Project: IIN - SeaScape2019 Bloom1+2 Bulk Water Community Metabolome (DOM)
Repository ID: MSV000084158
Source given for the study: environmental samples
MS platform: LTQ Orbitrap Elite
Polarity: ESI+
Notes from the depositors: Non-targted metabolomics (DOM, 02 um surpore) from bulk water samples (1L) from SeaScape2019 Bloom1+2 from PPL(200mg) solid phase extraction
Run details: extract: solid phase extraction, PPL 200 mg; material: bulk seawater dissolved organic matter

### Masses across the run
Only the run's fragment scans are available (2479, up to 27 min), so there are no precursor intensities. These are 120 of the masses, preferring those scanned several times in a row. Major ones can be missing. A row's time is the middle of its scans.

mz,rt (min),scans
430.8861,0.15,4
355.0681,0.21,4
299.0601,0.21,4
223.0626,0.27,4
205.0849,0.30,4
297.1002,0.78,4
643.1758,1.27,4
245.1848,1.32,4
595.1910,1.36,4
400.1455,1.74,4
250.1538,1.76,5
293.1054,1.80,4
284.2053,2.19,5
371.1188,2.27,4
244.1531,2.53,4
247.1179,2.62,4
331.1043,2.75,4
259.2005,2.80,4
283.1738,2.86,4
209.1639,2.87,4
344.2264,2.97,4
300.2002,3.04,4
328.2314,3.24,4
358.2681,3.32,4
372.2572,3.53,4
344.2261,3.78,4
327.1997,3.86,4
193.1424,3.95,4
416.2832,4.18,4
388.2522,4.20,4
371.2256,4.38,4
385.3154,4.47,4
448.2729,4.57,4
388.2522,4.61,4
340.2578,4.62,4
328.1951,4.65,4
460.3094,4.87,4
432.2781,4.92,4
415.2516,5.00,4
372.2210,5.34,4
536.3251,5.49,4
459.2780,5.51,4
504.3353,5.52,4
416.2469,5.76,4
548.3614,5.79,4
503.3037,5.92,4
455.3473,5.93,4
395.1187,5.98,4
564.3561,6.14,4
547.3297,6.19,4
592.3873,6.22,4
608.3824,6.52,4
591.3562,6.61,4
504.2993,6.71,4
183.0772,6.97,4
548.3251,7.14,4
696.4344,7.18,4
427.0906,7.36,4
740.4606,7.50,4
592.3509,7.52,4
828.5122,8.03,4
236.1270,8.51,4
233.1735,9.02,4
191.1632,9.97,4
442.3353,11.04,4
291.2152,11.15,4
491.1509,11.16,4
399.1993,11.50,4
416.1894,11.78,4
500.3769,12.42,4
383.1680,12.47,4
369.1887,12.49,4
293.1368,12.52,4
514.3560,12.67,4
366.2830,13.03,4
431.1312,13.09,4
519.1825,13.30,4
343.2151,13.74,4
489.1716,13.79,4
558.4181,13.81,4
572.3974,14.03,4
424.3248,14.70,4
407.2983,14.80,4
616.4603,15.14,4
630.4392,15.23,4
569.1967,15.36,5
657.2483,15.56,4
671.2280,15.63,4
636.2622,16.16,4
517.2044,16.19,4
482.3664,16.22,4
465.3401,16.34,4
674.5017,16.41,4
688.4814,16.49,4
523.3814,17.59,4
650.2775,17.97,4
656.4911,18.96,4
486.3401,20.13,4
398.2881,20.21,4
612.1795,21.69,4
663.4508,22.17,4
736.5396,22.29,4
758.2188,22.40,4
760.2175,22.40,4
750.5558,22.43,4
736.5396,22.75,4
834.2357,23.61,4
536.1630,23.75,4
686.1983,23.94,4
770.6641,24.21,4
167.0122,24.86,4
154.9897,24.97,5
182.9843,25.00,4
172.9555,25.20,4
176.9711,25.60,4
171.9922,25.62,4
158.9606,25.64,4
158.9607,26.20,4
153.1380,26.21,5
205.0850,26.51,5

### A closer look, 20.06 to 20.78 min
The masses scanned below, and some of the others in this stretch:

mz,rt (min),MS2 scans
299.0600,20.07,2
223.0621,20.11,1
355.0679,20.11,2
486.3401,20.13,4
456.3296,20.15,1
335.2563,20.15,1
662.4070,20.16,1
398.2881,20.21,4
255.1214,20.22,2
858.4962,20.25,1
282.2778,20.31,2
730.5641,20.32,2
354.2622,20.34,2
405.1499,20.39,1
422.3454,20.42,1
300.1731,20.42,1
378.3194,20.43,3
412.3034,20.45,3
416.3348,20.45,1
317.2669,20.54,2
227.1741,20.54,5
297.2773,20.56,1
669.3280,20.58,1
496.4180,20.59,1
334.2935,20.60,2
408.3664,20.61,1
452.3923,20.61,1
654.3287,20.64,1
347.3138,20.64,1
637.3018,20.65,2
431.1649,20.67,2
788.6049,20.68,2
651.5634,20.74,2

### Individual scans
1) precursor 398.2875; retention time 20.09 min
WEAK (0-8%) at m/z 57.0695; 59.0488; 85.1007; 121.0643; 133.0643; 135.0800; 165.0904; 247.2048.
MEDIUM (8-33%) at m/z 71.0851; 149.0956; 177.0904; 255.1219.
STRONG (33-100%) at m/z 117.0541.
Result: Likely formula C22H36O5 ([M+NH4]+, ion C22H40NO5+).
Fragment ions: 255.1219: C13H19O5+ (loss of C9H21N) | 177.0904: C11H13O2+ | 149.0956: C10H13O+ | 133.0643: C9H9O+ | 121.0643: C8H9O+ | 117.0541: C5H9O3+ | 85.1007: C6H13+ | 71.0851: C5H11+

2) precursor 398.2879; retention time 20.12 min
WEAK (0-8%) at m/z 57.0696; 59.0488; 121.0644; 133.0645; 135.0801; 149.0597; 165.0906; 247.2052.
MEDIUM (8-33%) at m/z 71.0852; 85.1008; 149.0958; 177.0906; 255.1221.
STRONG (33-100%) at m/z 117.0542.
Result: Composition C22H40NO5+; not identified further. Likely class: Phenol ethers.
Fragment ions: 255.1221: C13H19O5+ (loss of C9H21N) | 177.0906: C11H13O2+ | 165.0906: C10H13O2+ | 149.0958: C10H13O+ | 133.0645: C9H9O+ | 121.0644: C8H9O+ | 117.0542: C5H9O3+ | 85.1008: C6H13+ | 71.0852: C5H11+

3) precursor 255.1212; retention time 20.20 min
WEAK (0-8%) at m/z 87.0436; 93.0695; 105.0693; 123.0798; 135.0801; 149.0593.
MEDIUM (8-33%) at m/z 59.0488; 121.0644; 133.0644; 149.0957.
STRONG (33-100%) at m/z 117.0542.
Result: Composition C13H19O5+; not identified further.
Fragment ions: 149.0957: C10H13O+ (loss of C3H6O4) | 135.0801: C9H11O+ (loss of C4H8O4) | 133.0644: C9H9O+ (loss of C4H10O4) | 121.0644: C8H9O+ (loss of C5H10O4) | 117.0542: C5H9O3+ (loss of C8H10O2) | 59.0488: C3H7O+ (loss of C10H12O4)

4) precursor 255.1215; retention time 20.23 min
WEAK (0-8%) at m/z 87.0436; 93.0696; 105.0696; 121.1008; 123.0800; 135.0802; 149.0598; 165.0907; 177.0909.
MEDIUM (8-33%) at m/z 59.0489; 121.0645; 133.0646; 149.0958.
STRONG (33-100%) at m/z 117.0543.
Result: Composition C13H19O5+; not identified further.
Fragment ions: 149.0958: C10H13O+ (loss of C3H6O4) | 135.0802: C9H11O+ (loss of C4H8O4) | 133.0646: C9H9O+ (loss of C4H10O4) | 121.0645: C8H9O+ (loss of C5H10O4) | 117.0543: C5H9O3+ (loss of C8H10O2) | 59.0489: C3H7O+ (loss of C10H12O4)

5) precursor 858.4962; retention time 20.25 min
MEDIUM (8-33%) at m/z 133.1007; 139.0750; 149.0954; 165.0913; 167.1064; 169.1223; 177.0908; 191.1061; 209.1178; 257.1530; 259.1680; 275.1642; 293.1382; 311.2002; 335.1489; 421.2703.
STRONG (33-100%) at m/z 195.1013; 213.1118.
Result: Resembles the [M+NH4]+ spectrum of pectenotoxin 2 (CC1=CC(C)CC2(C)CCC(O2)C23CCC(C)(CC(O2)C2OC(C)(CC2=O)C(O)C2CCC4(CCCC(O4)C(C)C(=O)OC4CC(C5(O)OCCC(C)C5O)OC4C=C1)O2)O3, m/z 876.5104); the precursor differs by -H2O. That gives C47H72NO13+. Treat the relationship as a lead only.
Fragment ions: 335.1489: C18H23O6+ | 293.1382: C16H21O5+ | 275.1642: C17H23O3+ | 259.1680: C17H23O2+ | 257.1530: C17H21O2+ | 213.1118: C11H17O4+ | 195.1013: C11H15O3+ | 191.1061: C12H15O2+ | 177.0908: C11H13O2+ | 169.1223: C10H17O2+ | 167.1064: C10H15O2+ | 165.0913: C10H13O2+ | 149.0954: C10H13O+ | 139.0750: C8H11O2+ | 133.1007: C10H13+

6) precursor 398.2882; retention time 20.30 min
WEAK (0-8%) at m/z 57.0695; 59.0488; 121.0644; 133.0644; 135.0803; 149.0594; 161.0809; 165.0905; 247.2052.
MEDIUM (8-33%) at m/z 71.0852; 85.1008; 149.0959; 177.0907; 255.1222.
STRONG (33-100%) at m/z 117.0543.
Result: Composition C22H40NO5+; not identified further.
Fragment ions: 255.1222: C13H19O5+ (loss of C9H21N) | 177.0907: C11H13O2+ | 165.0905: C10H13O2+ | 149.0959: C10H13O+ | 133.0644: C9H9O+ | 121.0644: C8H9O+ | 117.0543: C5H9O3+ | 85.1008: C6H13+ | 71.0852: C5H11+

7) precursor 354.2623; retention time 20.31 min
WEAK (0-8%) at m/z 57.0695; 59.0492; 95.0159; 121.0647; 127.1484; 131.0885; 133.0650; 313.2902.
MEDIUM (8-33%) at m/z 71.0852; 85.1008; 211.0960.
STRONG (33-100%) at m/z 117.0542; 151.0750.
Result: Likely formula C20H32O4 ([M+NH4]+, ion C20H36NO4+).
Fragment ions: 211.0960: C11H15O4+ (loss of C9H21N) | 151.0750: C9H11O2+ | 121.0647: C8H9O+ | 117.0542: C5H9O3+ | 85.1008: C6H13+ | 71.0852: C5H11+ | 57.0695: C4H9+

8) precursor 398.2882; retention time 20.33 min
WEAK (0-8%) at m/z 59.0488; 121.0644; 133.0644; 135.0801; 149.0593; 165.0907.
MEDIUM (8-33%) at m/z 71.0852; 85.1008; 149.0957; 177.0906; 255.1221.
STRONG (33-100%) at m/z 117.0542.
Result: Composition C22H40NO5+; not identified further. Likely class: Phenol ethers.
Fragment ions: 255.1221: C13H19O5+ (loss of C9H21N) | 177.0906: C11H13O2+ | 165.0907: C10H13O2+ | 149.0957: C10H13O+ | 135.0801: C9H11O+ | 133.0644: C9H9O+ | 121.0644: C8H9O+ | 117.0542: C5H9O3+ | 85.1008: C6H13+ | 71.0852: C5H11+

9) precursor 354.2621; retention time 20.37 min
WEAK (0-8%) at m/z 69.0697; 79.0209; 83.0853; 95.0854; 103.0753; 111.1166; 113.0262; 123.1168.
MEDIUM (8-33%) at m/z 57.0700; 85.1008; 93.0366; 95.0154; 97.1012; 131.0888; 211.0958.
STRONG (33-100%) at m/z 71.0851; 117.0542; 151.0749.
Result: Likely formula C20H32O4 ([M+NH4]+, ion C20H36NO4+).
Fragment ions: 211.0958: C11H15O4+ (loss of C9H21N) | 151.0749: C9H11O2+ | 123.1168: C9H15+ | 117.0542: C5H9O3+ | 111.1166: C8H15+ | 103.0753: C5H11O2+ | 97.1012: C7H13+ | 95.0854: C7H11+ | 85.1008: C6H13+ | 83.0853: C6H11+ | 71.0851: C5H11+ | 69.0697: C5H9+ | 57.0700: C4H9+

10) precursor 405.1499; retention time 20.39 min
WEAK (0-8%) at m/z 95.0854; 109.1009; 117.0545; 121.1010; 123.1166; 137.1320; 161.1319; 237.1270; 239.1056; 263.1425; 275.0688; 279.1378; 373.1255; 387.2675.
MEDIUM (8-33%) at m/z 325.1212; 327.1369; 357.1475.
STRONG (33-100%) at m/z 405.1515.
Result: Losses from the precursor: CH4S to 357.1475. Small ions: 161.1319 C12H17+, 137.1320 C10H17+, 123.1166 C9H15+, 121.1010 C9H13+, 117.0545 C5H9O3+, 109.1009 C8H13+, 95.0854 C7H11+. Ranked ion formulas (unconfirmed): C25H25O3S+ 0.18.

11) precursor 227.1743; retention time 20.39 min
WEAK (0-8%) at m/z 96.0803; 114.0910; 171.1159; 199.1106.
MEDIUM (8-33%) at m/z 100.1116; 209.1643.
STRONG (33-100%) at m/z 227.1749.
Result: Likely formula C12H22N2O2 ([M+H]+, ion C12H23N2O2+).
Chance of each structure for C12H22N2O2 [M+H]+: 1,8-diazacyclotetradeca-7,14-diene-7,14-diol, OC1=NCCCCCC(O)=NCCCCC1 (41%) | 1,8-diazacyclotetradecane-2,7-dione, O=C1CCCCC(=O)NCCCCCCN1 (11%) | 6-(3,4,5,6-tetrahydro-2H-azepin-7-ylamino)hexanoic acid, O=C(O)CCCCCNC1=NCCCCC1 (6%) | none of these (42%)
Fragment ions: 227.1749: C12H23N2O2+ (precursor) | 209.1643: C12H21N2O+ (loss of H2O) | 114.0910: C6H12NO+ (loss of C6H11NO) | 100.1116: C6H14N+ (loss of C6H9NO2) | 96.0803: C6H10N+ (loss of C6H13NO2)

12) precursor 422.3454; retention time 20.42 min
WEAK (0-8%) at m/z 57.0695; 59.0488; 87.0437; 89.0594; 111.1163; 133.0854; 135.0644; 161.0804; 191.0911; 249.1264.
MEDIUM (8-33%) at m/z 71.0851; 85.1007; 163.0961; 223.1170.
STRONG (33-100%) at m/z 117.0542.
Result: Tentatively methyl 2-[2-[2-(2-tridecoxyethoxy)ethoxy]ethoxy]acetate, CCCCCCCCCCCCCOCCOCCOCCOCC(=O)OC or a related isomer (C22H44O6, [M+NH4]+).
Fragment ions: 223.1170: C9H19O6+ (loss of C13H29N) | 163.0961: C7H15O4+ | 161.0804: C7H13O4+ | 117.0542: C5H9O3+ | 85.1007: C6H13+ | 71.0851: C5H11+ | 57.0695: C4H9+

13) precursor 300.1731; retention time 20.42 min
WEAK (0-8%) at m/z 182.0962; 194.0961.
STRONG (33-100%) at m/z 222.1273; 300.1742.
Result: Composition C22H22N+; not identified further.
Fragment ions: 300.1742: C22H22N+ (precursor) | 222.1273: C16H16N+ (loss of C6H6) | 182.0962: C13H12N+ (loss of C9H10)

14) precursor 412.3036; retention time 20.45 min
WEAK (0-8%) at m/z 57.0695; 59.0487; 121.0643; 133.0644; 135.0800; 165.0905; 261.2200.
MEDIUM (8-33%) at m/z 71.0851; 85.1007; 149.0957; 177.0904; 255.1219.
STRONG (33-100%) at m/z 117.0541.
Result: Composition C23H42NO5+; not identified further.
Fragment ions: 255.1219: C13H19O5+ (loss of C10H23N) | 177.0904: C11H13O2+ | 165.0905: C10H13O2+ | 149.0957: C10H13O+ | 133.0644: C9H9O+ | 121.0643: C8H9O+ | 117.0541: C5H9O3+ | 85.1007: C6H13+ | 71.0851: C5H11+

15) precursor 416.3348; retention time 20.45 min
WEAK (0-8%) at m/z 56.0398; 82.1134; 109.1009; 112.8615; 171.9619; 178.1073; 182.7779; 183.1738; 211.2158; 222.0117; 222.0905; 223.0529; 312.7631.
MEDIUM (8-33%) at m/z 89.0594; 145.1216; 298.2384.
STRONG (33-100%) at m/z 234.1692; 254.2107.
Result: Likely formula C23H45NO5 ([M+H]+, ion C23H46NO5+).
Chance of each structure for C23H45NO5 [M+H]+: CCCCCCCCCCCC(=O)N(C)CC(=O)OCCOCCOCCCC (in silico) (16%) | none of these (84%)
Fragment ions: 254.2107: C15H28NO2+ (loss of C8H18O3) | 234.1692: C11H24NO4+ (loss of C12H22O) | 178.1073: C7H16NO4+ | 145.1216: C8H17O2+

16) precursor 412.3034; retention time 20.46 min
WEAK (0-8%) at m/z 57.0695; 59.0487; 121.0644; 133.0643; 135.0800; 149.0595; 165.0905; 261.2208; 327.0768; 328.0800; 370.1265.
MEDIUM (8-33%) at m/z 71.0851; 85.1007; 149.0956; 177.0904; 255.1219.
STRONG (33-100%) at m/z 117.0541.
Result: Likely formula C23H38O5 ([M+NH4]+, ion C23H42NO5+).
Fragment ions: 255.1219: C13H19O5+ (loss of C10H23N) | 177.0904: C11H13O2+ | 165.0905: C10H13O2+ | 149.0956: C10H13O+ | 133.0643: C9H9O+ | 121.0644: C8H9O+ | 117.0541: C5H9O3+ | 85.1007: C6H13+ | 71.0851: C5H11+

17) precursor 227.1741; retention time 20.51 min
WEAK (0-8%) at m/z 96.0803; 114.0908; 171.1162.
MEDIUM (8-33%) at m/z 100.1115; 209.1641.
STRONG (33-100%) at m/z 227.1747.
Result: Composition C12H23N2O2+; not identified further.
Fragment ions: 227.1747: C12H23N2O2+ (precursor) | 209.1641: C12H21N2O+ (loss of H2O) | 114.0908: C6H12NO+ (loss of C6H11NO) | 100.1115: C6H14N+ (loss of C6H9NO2) | 96.0803: C6H10N+ (loss of C6H13NO2)

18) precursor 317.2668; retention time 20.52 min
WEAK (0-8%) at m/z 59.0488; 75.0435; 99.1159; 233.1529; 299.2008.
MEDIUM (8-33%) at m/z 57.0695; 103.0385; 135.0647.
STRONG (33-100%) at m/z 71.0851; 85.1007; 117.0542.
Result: Likely formula C18H36O4 ([M+H]+, ion C18H37O4+).
Fragment ions: 135.0647: C5H11O4+ (loss of C13H26) | 117.0542: C5H9O3+ | 103.0385: C4H7O3+ | 85.1007: C6H13+ | 71.0851: C5H11+ | 59.0488: C3H7O+ | 57.0695: C4H9+

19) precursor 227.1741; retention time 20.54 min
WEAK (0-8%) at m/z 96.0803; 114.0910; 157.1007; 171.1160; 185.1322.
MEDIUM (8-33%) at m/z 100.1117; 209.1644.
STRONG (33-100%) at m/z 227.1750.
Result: Likely formula C12H22N2O2 ([M+H]+, ion C12H23N2O2+).
Chance of each structure for C12H22N2O2 [M+H]+: 1,8-diazacyclotetradeca-7,14-diene-7,14-diol, OC1=NCCCCCC(O)=NCCCCC1 (40%) | 1,8-diazacyclotetradecane-2,7-dione, O=C1CCCCC(=O)NCCCCCCN1 (11%) | 6-(3,4,5,6-tetrahydro-2H-azepin-7-ylamino)hexanoic acid, O=C(O)CCCCCNC1=NCCCCC1 (6%) | none of these (43%)
Fragment ions: 227.1750: C12H23N2O2+ (precursor) | 209.1644: C12H21N2O+ (loss of H2O) | 114.0910: C6H12NO+ (loss of C6H11NO) | 100.1117: C6H14N+ (loss of C6H9NO2) | 96.0803: C6H10N+ (loss of C6H13NO2)

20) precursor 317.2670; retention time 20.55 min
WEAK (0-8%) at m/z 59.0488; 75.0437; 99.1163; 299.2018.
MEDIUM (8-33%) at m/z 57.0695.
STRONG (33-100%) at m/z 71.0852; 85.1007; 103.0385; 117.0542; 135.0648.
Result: Likely formula C18H36O4 ([M+H]+, ion C18H37O4+).
Fragment ions: 135.0648: C5H11O4+ (loss of C13H26) | 117.0542: C5H9O3+ | 103.0385: C4H7O3+ | 85.1007: C6H13+ | 71.0852: C5H11+ | 59.0488: C3H7O+ | 57.0695: C4H9+

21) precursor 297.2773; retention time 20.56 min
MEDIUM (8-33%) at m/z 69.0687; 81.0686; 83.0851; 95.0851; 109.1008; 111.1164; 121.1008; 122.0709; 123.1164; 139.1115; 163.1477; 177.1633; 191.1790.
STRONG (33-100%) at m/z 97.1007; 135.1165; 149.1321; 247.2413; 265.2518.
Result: Likely formula C19H36O2 ([M+H]+, ion C19H37O2+).
Fragment ions: 265.2518: C18H33O+ (loss of CH4O) | 247.2413: C18H31+ | 163.1477: C12H19+ | 149.1321: C11H17+ | 139.1115: C9H15O+ (loss of C10H22O) | 135.1165: C10H15+ | 123.1164: C9H15+ (loss of C10H22O2) | 121.1008: C9H13+ | 111.1164: C8H15+ (loss of C11H22O2) | 109.1008: C8H13+ (loss of C11H24O2) | 97.1007: C7H13+ | 95.0851: C7H11+ | 83.0851: C6H11+ | 69.0687: C5H9+

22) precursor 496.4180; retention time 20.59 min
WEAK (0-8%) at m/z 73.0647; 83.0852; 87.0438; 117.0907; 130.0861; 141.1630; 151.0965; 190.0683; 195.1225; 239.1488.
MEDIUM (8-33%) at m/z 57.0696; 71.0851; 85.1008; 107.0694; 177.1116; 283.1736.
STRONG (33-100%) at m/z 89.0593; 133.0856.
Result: Tentatively 3,6,9,12,15,18-Hexaoxadotriacontan-1-ol, CCCCCCCCCCCCCCOCCOCCOCCOCCOCCOCCO or a related isomer (C26H54O7, [M+NH4]+). Likely class: Organooxygen compounds.
Fragment ions: 283.1736: C12H27O7+ | 239.1488: C10H23O6+ | 195.1225: C8H19O5+ | 151.0965: C6H15O4+ | 141.1630: C10H21+ | 117.0907: C6H13O2+ | 107.0694: C4H11O3+ | 87.0438: C4H7O2+ | 85.1008: C6H13+ | 83.0852: C6H11+ | 73.0647: C4H9O+ | 71.0851: C5H11+ | 57.0696: C4H9+

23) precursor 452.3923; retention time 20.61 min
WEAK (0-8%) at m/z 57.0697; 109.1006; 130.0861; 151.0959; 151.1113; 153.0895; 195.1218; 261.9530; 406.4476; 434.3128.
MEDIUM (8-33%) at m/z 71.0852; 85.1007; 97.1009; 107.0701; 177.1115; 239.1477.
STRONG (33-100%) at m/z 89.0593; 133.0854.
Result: Tentatively CCCCCCCCCCCCCCOCCOCCOCCOCCOCCO or a related isomer (C24H50O6, [M+NH4]+).
Fragment ions: 239.1477: C10H23O6+ | 195.1218: C8H19O5+ | 151.0959: C6H15O4+ | 109.1006: C8H13+ | 107.0701: C4H11O3+ | 97.1009: C7H13+ | 85.1007: C6H13+ | 71.0852: C5H11+ | 57.0697: C4H9+

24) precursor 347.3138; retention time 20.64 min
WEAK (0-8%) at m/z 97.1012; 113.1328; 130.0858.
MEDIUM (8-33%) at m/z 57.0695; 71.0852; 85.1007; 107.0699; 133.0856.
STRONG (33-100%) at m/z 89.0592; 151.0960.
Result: [M+H]+ of C20H42O4; probably 2-[2-(2-tetradecoxyethoxy)ethoxy]ethanol, CCCCCCCCCCCCCCOCCOCCOCCO or a near isomer.
Fragment ions: 151.0960: C6H15O4+ (loss of C14H28) | 107.0699: C4H11O3+ | 85.1007: C6H13+ | 71.0852: C5H11+ | 57.0695: C4H9+

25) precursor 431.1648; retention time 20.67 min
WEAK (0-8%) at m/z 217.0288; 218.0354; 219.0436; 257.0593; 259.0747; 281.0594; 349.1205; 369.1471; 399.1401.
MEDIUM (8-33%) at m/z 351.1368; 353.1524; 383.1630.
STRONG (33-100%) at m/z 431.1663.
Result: Losses from the precursor: CH4S to 383.1630. Ranked ion formulas (unconfirmed): C22H28ClN4OS+ 0.51. If right, neutral C22H27ClN4OS, [M+H]+. If C22H28ClN4OS+: fragments: 399.1401 C21H24ClN4S+, 383.1630 C21H24ClN4O+, 353.1524 C20H22ClN4+, 351.1368 C20H20ClN4+.

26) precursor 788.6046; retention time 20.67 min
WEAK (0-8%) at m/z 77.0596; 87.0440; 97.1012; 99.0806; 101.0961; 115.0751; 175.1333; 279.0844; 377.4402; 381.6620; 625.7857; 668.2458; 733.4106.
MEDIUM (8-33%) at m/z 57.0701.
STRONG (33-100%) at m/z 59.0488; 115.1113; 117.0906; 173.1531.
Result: Likely formula C40H82O13 ([M+NH4]+, ion C40H86NO13+). Likely class: Organooxygen compounds.
Chance of each structure for C40H82O13 [M+NH4]+: CCCCOCC(C)OCC(C)OCC(C)OCC(C)OCC(C)OCC(C)OCC(C)OCC(C)OCC(C)OCC(C)OCC(C)OCC(C)O (40%) | CCCCOC(C)COC(C)COC(C)COC(C)COC(C)COC(C)COC(C)COC(C)COC(C)COC(C)COC(C)COC(C)CO (26%) | none of these (34%)
Fragment ions: 175.1333: C9H19O3+ | 173.1531: C10H21O2+ | 117.0906: C6H13O2+ | 115.1113: C7H15O+ | 101.0961: C6H13O+ | 59.0488: C3H7O+ | 57.0701: C4H9+

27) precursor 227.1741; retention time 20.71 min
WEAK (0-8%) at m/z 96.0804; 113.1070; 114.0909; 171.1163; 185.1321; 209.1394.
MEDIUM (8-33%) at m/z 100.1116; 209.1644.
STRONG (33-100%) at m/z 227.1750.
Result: Likely formula C12H22N2O2 ([M+H]+, ion C12H23N2O2+).
Chance of each structure for C12H22N2O2 [M+H]+: 1,8-diazacyclotetradeca-7,14-diene-7,14-diol, OC1=NCCCCCC(O)=NCCCCC1 (41%) | 1,8-diazacyclotetradecane-2,7-dione, O=C1CCCCC(=O)NCCCCCCN1 (11%) | 6-(3,4,5,6-tetrahydro-2H-azepin-7-ylamino)hexanoic acid, O=C(O)CCCCCNC1=NCCCCC1 (6%) | none of these (42%)
Fragment ions: 227.1750: C12H23N2O2+ (precursor) | 209.1644: C12H21N2O+ (loss of H2O) | 114.0909: C6H12NO+ (loss of C6H11NO) | 100.1116: C6H14N+ (loss of C6H9NO2) | 96.0804: C6H10N+ (loss of C6H13NO2)

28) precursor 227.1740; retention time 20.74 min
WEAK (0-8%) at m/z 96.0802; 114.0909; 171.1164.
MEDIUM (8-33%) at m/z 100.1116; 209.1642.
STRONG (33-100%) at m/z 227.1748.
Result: Composition C12H23N2O2+; not identified further.
Fragment ions: 227.1748: C12H23N2O2+ (precursor) | 209.1642: C12H21N2O+ (loss of H2O) | 114.0909: C6H12NO+ (loss of C6H11NO) | 100.1116: C6H14N+ (loss of C6H9NO2) | 96.0802: C6H10N+ (loss of C6H13NO2)

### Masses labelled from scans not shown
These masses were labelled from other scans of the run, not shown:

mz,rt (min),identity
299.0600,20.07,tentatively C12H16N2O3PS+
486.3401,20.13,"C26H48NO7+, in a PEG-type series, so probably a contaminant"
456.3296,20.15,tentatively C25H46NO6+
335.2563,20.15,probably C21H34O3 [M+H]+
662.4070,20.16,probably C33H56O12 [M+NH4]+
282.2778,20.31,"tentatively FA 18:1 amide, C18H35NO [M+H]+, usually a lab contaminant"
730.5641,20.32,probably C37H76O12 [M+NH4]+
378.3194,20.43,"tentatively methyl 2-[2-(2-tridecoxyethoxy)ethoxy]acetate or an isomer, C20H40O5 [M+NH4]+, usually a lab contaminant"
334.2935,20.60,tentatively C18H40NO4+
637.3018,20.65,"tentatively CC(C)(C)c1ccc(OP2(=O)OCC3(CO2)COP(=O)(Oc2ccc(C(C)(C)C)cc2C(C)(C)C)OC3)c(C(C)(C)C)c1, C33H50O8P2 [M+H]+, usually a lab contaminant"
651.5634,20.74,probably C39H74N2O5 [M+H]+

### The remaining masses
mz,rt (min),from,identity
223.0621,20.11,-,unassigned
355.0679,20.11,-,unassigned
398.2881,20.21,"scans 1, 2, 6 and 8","probably C22H36O5 [M+NH4]+, in a PEG-type series, so probably a contaminant"
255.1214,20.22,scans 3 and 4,C13H19O5+
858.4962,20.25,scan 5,C47H72NO13+
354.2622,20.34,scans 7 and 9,"probably C20H32O4 [M+NH4]+, in a PEG-type series, so probably a contaminant"
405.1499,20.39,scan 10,unassigned
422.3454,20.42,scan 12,"tentatively methyl 2-[2-[2-(2-tridecoxyethoxy)ethoxy]ethoxy]acetate or an isomer, C22H44O6 [M+NH4]+, usually a lab contaminant"
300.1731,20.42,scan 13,C22H22N+
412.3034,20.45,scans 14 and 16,probably C23H38O5 [M+NH4]+
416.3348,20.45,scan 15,probably C23H45NO5 [M+H]+
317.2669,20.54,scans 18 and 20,probably C18H36O4 [M+H]+
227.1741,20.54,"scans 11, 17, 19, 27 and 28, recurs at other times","probably C12H22N2O2 [M+H]+ (perhaps background, or a peak's tail)"
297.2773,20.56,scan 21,probably C19H36O2 [M+H]+
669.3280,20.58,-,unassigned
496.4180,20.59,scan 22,"tentatively 3,6,9,12,15,18-Hexaoxadotriacontan-1-ol or an isomer, C26H54O7 [M+NH4]+, usually a lab contaminant"
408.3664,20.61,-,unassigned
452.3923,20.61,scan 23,"tentatively CCCCCCCCCCCCCCOCCOCCOCCOCCOCCO or an isomer, C24H50O6 [M+NH4]+, usually a lab contaminant"
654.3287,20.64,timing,"probably [M+NH4]+ of the molecule that gives 637.3018 (C33H50O8P2), usually a lab contaminant"
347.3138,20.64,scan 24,"likely 2-[2-(2-tetradecoxyethoxy)ethoxy]ethanol or an isomer, C20H42O4 [M+H]+, usually a lab contaminant"
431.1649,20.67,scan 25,unassigned
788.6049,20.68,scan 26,probably C40H82O13 [M+NH4]+

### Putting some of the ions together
- At 20.65 min, 2 masses probably come from one molecule, tentatively CC(C)(C)c1ccc(OP2(=O)OCC3(CO2)COP(=O)(Oc2ccc(C(C)(C)C)cc2C(C)(C)C)OC3)c(C(C)(C)C)c1 (C33H50O8P2), usually a lab contaminant: 637.3018 [M+H]+ and 654.3287 [M+NH4]+.